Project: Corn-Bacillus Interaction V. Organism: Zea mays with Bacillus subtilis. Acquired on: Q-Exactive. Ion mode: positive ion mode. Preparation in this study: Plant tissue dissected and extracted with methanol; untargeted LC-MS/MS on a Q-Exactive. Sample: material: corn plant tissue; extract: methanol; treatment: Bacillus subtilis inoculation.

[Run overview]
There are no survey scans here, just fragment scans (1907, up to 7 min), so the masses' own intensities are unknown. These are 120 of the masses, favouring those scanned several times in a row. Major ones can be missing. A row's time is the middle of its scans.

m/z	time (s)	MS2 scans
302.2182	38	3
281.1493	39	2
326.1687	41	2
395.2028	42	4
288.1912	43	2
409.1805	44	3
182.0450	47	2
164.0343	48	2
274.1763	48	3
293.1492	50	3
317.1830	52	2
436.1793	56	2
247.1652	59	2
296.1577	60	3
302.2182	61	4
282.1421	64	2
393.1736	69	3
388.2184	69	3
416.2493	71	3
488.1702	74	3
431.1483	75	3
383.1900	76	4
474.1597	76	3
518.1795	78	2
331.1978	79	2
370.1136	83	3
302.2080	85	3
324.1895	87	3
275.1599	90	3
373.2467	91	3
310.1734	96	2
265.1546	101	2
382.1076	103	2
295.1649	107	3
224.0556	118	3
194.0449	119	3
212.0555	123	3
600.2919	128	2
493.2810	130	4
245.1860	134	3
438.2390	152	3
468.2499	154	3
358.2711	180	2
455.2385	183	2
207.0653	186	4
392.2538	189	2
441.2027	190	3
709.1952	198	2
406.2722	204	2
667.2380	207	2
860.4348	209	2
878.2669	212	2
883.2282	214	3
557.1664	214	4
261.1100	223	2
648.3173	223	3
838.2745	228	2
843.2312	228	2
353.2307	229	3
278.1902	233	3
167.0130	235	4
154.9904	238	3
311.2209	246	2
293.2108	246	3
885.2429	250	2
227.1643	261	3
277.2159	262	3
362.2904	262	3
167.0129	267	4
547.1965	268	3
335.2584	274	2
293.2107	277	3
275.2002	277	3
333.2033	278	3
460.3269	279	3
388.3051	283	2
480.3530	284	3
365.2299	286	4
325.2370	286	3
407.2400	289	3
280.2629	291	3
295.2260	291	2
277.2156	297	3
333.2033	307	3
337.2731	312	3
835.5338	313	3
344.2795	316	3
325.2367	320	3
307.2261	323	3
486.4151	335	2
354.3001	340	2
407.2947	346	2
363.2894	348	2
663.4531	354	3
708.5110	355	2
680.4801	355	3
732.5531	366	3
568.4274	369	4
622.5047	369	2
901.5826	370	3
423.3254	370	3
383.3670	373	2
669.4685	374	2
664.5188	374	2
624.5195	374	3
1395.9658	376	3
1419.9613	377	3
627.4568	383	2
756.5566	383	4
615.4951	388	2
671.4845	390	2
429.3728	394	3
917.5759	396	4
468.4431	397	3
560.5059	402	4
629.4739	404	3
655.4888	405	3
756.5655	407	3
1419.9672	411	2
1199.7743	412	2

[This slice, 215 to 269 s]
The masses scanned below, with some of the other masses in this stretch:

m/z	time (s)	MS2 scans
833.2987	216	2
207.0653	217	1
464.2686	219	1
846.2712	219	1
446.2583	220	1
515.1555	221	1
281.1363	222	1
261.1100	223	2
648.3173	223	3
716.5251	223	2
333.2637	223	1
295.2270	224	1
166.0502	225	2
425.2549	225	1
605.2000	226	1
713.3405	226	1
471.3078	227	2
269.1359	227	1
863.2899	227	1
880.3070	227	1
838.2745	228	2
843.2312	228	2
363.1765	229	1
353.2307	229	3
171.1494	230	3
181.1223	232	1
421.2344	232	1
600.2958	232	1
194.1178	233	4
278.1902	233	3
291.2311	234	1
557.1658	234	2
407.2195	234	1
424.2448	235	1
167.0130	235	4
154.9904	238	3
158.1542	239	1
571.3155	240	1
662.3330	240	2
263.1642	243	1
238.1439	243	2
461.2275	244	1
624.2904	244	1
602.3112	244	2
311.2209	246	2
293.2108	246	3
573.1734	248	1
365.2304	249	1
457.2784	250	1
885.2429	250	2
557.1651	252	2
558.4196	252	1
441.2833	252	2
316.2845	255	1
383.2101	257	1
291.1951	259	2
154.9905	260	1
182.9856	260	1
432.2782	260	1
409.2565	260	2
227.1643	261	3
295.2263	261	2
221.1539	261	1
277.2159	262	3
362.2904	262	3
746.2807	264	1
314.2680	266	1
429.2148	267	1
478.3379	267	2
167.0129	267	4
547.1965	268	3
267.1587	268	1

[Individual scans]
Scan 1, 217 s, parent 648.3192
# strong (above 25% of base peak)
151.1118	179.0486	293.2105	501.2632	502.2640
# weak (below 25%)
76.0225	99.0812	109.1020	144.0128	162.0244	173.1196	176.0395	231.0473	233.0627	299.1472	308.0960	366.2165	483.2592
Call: Low-mass fragments fit 109.1020 C8H13+, 99.0812 C6H11O+. No formula scored well. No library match.

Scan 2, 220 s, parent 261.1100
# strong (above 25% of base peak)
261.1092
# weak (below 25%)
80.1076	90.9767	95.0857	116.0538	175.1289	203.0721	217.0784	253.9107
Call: Ion formula probably C13H18NaO4+. A better scan would help confirm this.

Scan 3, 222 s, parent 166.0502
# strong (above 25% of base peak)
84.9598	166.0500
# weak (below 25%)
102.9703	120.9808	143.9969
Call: Reads as calcium adduct ion (CaC2H12N3O3+).

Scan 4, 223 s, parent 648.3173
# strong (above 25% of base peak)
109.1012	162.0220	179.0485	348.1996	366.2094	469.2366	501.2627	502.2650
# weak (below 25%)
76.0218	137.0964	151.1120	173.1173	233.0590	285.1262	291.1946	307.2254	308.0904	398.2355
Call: Low-mass fragments fit 151.1120 C10H15O+, 137.0964 C9H13O+, 109.1012 C8H13+. No formula scored well. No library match.

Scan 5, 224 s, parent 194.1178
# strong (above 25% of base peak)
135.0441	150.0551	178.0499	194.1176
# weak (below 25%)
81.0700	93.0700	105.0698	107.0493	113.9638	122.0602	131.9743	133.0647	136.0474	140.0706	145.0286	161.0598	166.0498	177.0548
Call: Ion C11H16NO2+, likely [M+H]+ of C11H15NO2; structure open.
Peak assignments: 81.0700: C6H9+; 93.0700: C7H9+; 105.0698: C8H9+ (loss of C3H7NO2); 107.0493: C7H7O+ (loss of C4H9NO); 122.0602: C7H8NO+ (loss of C4H8O); 133.0647: C9H9O+ (loss of C2H7NO); 135.0441: C8H7O2+ (loss of C3H9N); 140.0706: C7H10NO2+ (loss of C4H6); 150.0551: C8H8NO2+ (loss of C3H8); 194.1176: C11H16NO2+ (precursor)

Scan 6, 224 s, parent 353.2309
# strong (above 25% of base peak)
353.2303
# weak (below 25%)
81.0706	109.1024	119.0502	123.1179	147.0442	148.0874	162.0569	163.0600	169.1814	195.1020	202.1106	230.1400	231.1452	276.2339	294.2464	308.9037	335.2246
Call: Ion formula probably C20H33O5+. A better scan would help confirm this.

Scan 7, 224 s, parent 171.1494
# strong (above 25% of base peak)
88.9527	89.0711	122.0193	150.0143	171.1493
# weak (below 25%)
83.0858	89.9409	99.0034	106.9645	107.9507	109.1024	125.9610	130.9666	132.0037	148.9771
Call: Ion formula probably C9H19N2O+. This spectrum alone may not be enough to confirm it. Much of the strong signal is not assigned to this ion.

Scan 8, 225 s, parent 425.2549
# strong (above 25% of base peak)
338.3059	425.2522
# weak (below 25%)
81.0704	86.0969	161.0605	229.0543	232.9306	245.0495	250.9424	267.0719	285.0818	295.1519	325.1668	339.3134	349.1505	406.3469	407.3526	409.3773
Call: Low-mass fragments fit 86.0969 C5H12N+, 81.0704 C6H9+. No formula scored well. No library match.

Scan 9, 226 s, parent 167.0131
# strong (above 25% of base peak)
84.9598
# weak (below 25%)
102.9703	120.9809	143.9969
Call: Likely inorganic or metal-containing ion.

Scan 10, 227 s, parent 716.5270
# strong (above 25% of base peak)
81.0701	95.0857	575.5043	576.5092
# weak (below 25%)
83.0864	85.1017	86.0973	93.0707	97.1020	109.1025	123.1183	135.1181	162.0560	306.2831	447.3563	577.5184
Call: Ion C39H75NO8P+, likely [M+H]+ of C39H74NO8P; structure open.
Peak assignments: 81.0701: C6H9+; 83.0864: C6H11+; 85.1017: C6H13+; 86.0973: C5H12N+; 93.0707: C7H9+; 95.0857: C7H11+; 97.1020: C7H13+; 162.0560: C9H8NO2+; 575.5043: C37H67O4+; 576.5092: C33H71NO4P+; 577.5184: C37H69O4+

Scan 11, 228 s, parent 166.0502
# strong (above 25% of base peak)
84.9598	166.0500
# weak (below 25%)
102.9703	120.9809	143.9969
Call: Reads as calcium adduct ion (CaC2H12N3O3+).

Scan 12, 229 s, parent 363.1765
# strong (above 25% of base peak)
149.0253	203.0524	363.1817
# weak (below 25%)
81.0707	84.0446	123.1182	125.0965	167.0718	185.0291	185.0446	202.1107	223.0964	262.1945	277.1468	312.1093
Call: Low-mass fragments fit 125.0965 C8H13O+, 84.0446 C4H6NO+, 81.0707 C6H9+. No formula scored well. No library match.

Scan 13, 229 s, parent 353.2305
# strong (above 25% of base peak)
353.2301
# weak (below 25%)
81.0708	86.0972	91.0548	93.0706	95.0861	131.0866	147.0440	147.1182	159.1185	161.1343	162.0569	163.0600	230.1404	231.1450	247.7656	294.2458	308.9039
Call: Ion formula probably C20H33O5+. A better scan would help confirm this.

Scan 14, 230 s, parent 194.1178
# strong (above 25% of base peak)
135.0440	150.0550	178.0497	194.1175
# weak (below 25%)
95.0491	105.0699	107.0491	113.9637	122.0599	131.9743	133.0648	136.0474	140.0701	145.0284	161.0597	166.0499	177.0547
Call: Ion C11H16NO2+, likely [M+H]+ of C11H15NO2; structure open.
Peak assignments: 95.0491: C6H7O+ (loss of C5H9NO); 105.0699: C8H9+ (loss of C3H7NO2); 107.0491: C7H7O+ (loss of C4H9NO); 122.0599: C7H8NO+ (loss of C4H8O); 133.0648: C9H9O+ (loss of C2H7NO); 135.0440: C8H7O2+ (loss of C3H9N); 140.0701: C7H10NO2+ (loss of C4H6); 150.0550: C8H8NO2+ (loss of C3H8); 194.1175: C11H16NO2+ (precursor)

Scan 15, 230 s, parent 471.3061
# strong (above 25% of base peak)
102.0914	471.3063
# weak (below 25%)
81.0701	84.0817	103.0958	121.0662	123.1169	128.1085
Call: Ion formula probably C24H43N2O7+.
Peak assignments: 81.0701: C6H9+; 84.0817: C5H10N+; 102.0914: C5H12NO+; 123.1169: C9H15+; 471.3063: C24H43N2O7+ (precursor)

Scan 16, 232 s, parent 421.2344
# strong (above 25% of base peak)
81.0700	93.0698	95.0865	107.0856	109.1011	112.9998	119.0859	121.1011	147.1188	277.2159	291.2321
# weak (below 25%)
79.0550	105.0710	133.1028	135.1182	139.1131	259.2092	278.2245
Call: Low-mass fragments fit 121.1011 C9H13+, 119.0859 C9H11+, 109.1011 C8H13+, 107.0856 C8H11+, 95.0865 C7H11+, 93.0698 C7H9+, 81.0700 C6H9+, 79.0550 C6H7+. No formula scored well. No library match.

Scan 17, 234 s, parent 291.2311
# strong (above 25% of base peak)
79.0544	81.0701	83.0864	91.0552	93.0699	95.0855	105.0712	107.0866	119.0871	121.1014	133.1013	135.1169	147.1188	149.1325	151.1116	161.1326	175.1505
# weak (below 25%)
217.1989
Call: Low-mass fragments fit 161.1326 C12H17+, 149.1325 C11H17+, 135.1169 C10H15+, 133.1013 C10H13+, 121.1014 C9H13+, 95.0855 C7H11+, 93.0699 C7H9+, 91.0552 C7H7+, 83.0864 C6H11+, 81.0701 C6H9+, 79.0544 C6H7+. No formula scored well. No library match.

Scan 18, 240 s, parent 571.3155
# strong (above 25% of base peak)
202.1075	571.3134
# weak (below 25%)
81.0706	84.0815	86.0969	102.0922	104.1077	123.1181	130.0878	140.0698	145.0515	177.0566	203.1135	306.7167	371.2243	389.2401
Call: Low-mass fragments fit 86.0969 C5H12N+, 84.0815 C5H10N+, 81.0706 C6H9+. No formula scored well. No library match.

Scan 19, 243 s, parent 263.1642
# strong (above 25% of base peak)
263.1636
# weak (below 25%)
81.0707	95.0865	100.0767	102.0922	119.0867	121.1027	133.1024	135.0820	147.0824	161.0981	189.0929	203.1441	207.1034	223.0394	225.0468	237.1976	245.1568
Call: Ion formula probably C16H23O3+.

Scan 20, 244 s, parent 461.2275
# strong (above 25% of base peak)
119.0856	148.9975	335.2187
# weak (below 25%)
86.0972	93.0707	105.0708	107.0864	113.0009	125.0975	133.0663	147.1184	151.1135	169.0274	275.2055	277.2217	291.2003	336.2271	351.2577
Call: Low-mass fragments fit 119.0856 C9H11+, 107.0864 C8H11+, 105.0708 C8H9+, 93.0707 C7H9+, 86.0972 C5H12N+. No formula scored well. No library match.

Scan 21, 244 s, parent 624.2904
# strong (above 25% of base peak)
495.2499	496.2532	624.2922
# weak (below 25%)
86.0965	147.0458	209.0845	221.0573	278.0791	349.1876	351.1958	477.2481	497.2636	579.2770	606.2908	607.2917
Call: Ion formula probably C28H47N3NaO9S+.
Peak assignments: 86.0965: C5H12N+; 209.0845: C8H17O4S+; 495.2499: C23H40N2NaO6S+; 624.2922: C28H47N3NaO9S+ (precursor)

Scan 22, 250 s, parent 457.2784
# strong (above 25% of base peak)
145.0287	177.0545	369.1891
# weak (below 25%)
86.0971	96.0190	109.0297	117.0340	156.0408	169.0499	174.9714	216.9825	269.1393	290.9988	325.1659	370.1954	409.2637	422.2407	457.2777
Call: Low-mass fragments fit 96.0190 C3H2N3O+, 86.0971 C5H12N+. No formula scored well. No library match.

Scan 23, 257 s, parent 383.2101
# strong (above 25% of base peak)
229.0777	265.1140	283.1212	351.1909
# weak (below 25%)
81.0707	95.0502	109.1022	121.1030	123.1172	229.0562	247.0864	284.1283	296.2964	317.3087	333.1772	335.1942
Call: Low-mass fragments fit 123.1172 C9H15+, 95.0502 C6H7O+, 81.0707 C6H9+. No formula scored well. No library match.

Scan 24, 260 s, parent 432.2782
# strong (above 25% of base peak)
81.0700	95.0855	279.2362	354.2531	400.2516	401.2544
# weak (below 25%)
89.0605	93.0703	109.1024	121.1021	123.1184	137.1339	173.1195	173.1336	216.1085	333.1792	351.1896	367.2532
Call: Losses from the precursor: CH4O to 400.2516. Low-mass fragments fit 173.1336 C13H17+, 121.1021 C9H13+, 95.0855 C7H11+, 93.0703 C7H9+, 89.0605 C4H9O2+, 81.0700 C6H9+. No formula scored well. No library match.

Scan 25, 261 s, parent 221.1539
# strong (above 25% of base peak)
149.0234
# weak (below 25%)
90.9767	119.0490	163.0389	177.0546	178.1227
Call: Ion formula probably C14H21O2+. Much of the strong signal is not assigned to this ion.

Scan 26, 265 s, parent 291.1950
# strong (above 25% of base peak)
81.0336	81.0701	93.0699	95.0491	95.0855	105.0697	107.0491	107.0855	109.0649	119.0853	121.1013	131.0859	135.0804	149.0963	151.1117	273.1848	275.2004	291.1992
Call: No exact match. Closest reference: FA 18:4;O ([M+H]+ 293.2111), shifted by -2.0157 (-H2). So [M+H]+ of C18H26O3. The formula is firmer than the structure.
Peak assignments: 81.0336: C5H5O+; 81.0701: C6H9+; 93.0699: C7H9+; 95.0491: C6H7O+; 95.0855: C7H11+; 105.0697: C8H9+; 107.0491: C7H7O+; 107.0855: C8H11+; 109.0649: C7H9O+; 119.0853: C9H11+; 121.1013: C9H13+; 131.0859: C10H11+; 135.0804: C9H11O+; 149.0963: C10H13O+; 151.1117: C10H15O+; 273.1848: C18H25O2+ (loss of H2O)

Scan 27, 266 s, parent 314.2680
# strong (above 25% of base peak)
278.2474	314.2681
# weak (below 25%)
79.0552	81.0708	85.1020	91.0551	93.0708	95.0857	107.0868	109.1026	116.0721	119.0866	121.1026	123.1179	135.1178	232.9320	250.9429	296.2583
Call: Composition C18H36NO3+; not identified further.
Peak assignments: 79.0552: C6H7+; 81.0708: C6H9+; 85.1020: C6H13+; 91.0551: C7H7+; 93.0708: C7H9+; 95.0857: C7H11+; 135.1178: C10H15+; 278.2474: C18H32NO+ (loss of 2 H2O); 296.2583: C18H34NO2+ (loss of H2O); 314.2681: C18H36NO3+ (precursor)

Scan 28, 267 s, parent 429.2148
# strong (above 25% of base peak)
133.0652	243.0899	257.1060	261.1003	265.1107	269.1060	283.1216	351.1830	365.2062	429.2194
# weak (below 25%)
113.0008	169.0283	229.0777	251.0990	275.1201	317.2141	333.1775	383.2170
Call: No formula scored well. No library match.

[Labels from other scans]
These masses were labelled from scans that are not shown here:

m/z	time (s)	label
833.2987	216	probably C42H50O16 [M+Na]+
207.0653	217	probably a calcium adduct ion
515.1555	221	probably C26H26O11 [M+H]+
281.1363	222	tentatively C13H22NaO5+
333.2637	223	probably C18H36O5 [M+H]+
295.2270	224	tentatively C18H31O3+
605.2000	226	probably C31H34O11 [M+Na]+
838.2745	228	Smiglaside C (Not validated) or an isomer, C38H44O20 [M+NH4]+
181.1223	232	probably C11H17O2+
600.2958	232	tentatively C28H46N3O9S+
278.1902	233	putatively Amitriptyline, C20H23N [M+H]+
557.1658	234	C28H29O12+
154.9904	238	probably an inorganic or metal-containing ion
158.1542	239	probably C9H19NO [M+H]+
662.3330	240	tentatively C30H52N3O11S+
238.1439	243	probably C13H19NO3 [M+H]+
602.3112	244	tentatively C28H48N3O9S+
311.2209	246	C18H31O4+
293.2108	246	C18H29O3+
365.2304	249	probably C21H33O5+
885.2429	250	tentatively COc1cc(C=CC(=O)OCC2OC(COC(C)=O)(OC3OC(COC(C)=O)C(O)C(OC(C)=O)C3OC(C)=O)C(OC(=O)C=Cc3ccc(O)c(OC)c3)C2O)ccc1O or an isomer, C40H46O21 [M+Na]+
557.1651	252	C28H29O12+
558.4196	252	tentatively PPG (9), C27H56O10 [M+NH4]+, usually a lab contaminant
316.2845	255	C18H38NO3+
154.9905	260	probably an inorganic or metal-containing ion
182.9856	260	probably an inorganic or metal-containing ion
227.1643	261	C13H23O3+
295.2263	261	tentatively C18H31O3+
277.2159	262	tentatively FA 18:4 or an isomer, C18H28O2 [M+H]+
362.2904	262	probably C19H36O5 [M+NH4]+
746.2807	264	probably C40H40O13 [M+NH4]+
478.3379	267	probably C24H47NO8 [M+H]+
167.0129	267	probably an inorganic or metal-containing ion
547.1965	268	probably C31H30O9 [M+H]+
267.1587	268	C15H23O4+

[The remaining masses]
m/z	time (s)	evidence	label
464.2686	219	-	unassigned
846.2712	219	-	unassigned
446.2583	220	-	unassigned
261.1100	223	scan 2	tentatively C13H18NaO4+
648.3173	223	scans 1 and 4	unassigned
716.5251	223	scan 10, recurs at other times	probably C39H74NO8P [M+H]+ (perhaps background, or a peak's tail)
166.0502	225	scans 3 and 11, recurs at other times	probably a calcium adduct ion (perhaps background, or a peak's tail)
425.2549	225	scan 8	unassigned
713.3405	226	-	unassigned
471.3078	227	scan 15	tentatively C24H43N2O7+
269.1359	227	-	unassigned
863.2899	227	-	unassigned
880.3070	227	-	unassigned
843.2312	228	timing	probably [M+Na]+ of the molecule that gives 838.2745 (Smiglaside C (Not validated) or an isomer)
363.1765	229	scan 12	unassigned
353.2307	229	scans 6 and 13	tentatively C20H33O5+
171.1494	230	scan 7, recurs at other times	tentatively C9H19N2O+ (the spectrum may be mixed) (perhaps background, or a peak's tail)
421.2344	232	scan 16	unassigned
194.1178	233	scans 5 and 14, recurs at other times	probably C11H15NO2 [M+H]+ (perhaps background, or a peak's tail)
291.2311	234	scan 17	unassigned
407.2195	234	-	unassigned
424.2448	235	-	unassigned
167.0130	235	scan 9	probably an inorganic or metal-containing ion
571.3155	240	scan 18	unassigned
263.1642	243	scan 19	tentatively C16H23O3+
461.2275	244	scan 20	unassigned
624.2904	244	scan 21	tentatively C28H47N3NaO9S+
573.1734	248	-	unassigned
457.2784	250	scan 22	unassigned
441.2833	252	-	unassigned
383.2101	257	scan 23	unassigned
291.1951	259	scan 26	probably C18H26O3 [M+H]+
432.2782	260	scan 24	unassigned
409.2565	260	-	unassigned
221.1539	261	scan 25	tentatively C14H21O2+ (the spectrum may be mixed)
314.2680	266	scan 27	C18H36NO3+
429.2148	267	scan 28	unassigned

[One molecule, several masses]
- At 228 s, 2 masses probably come from one molecule, Smiglaside C (Not validated) or an isomer (C38H44O20): 838.2745 [M+NH4]+ and 843.2312 [M+Na]+.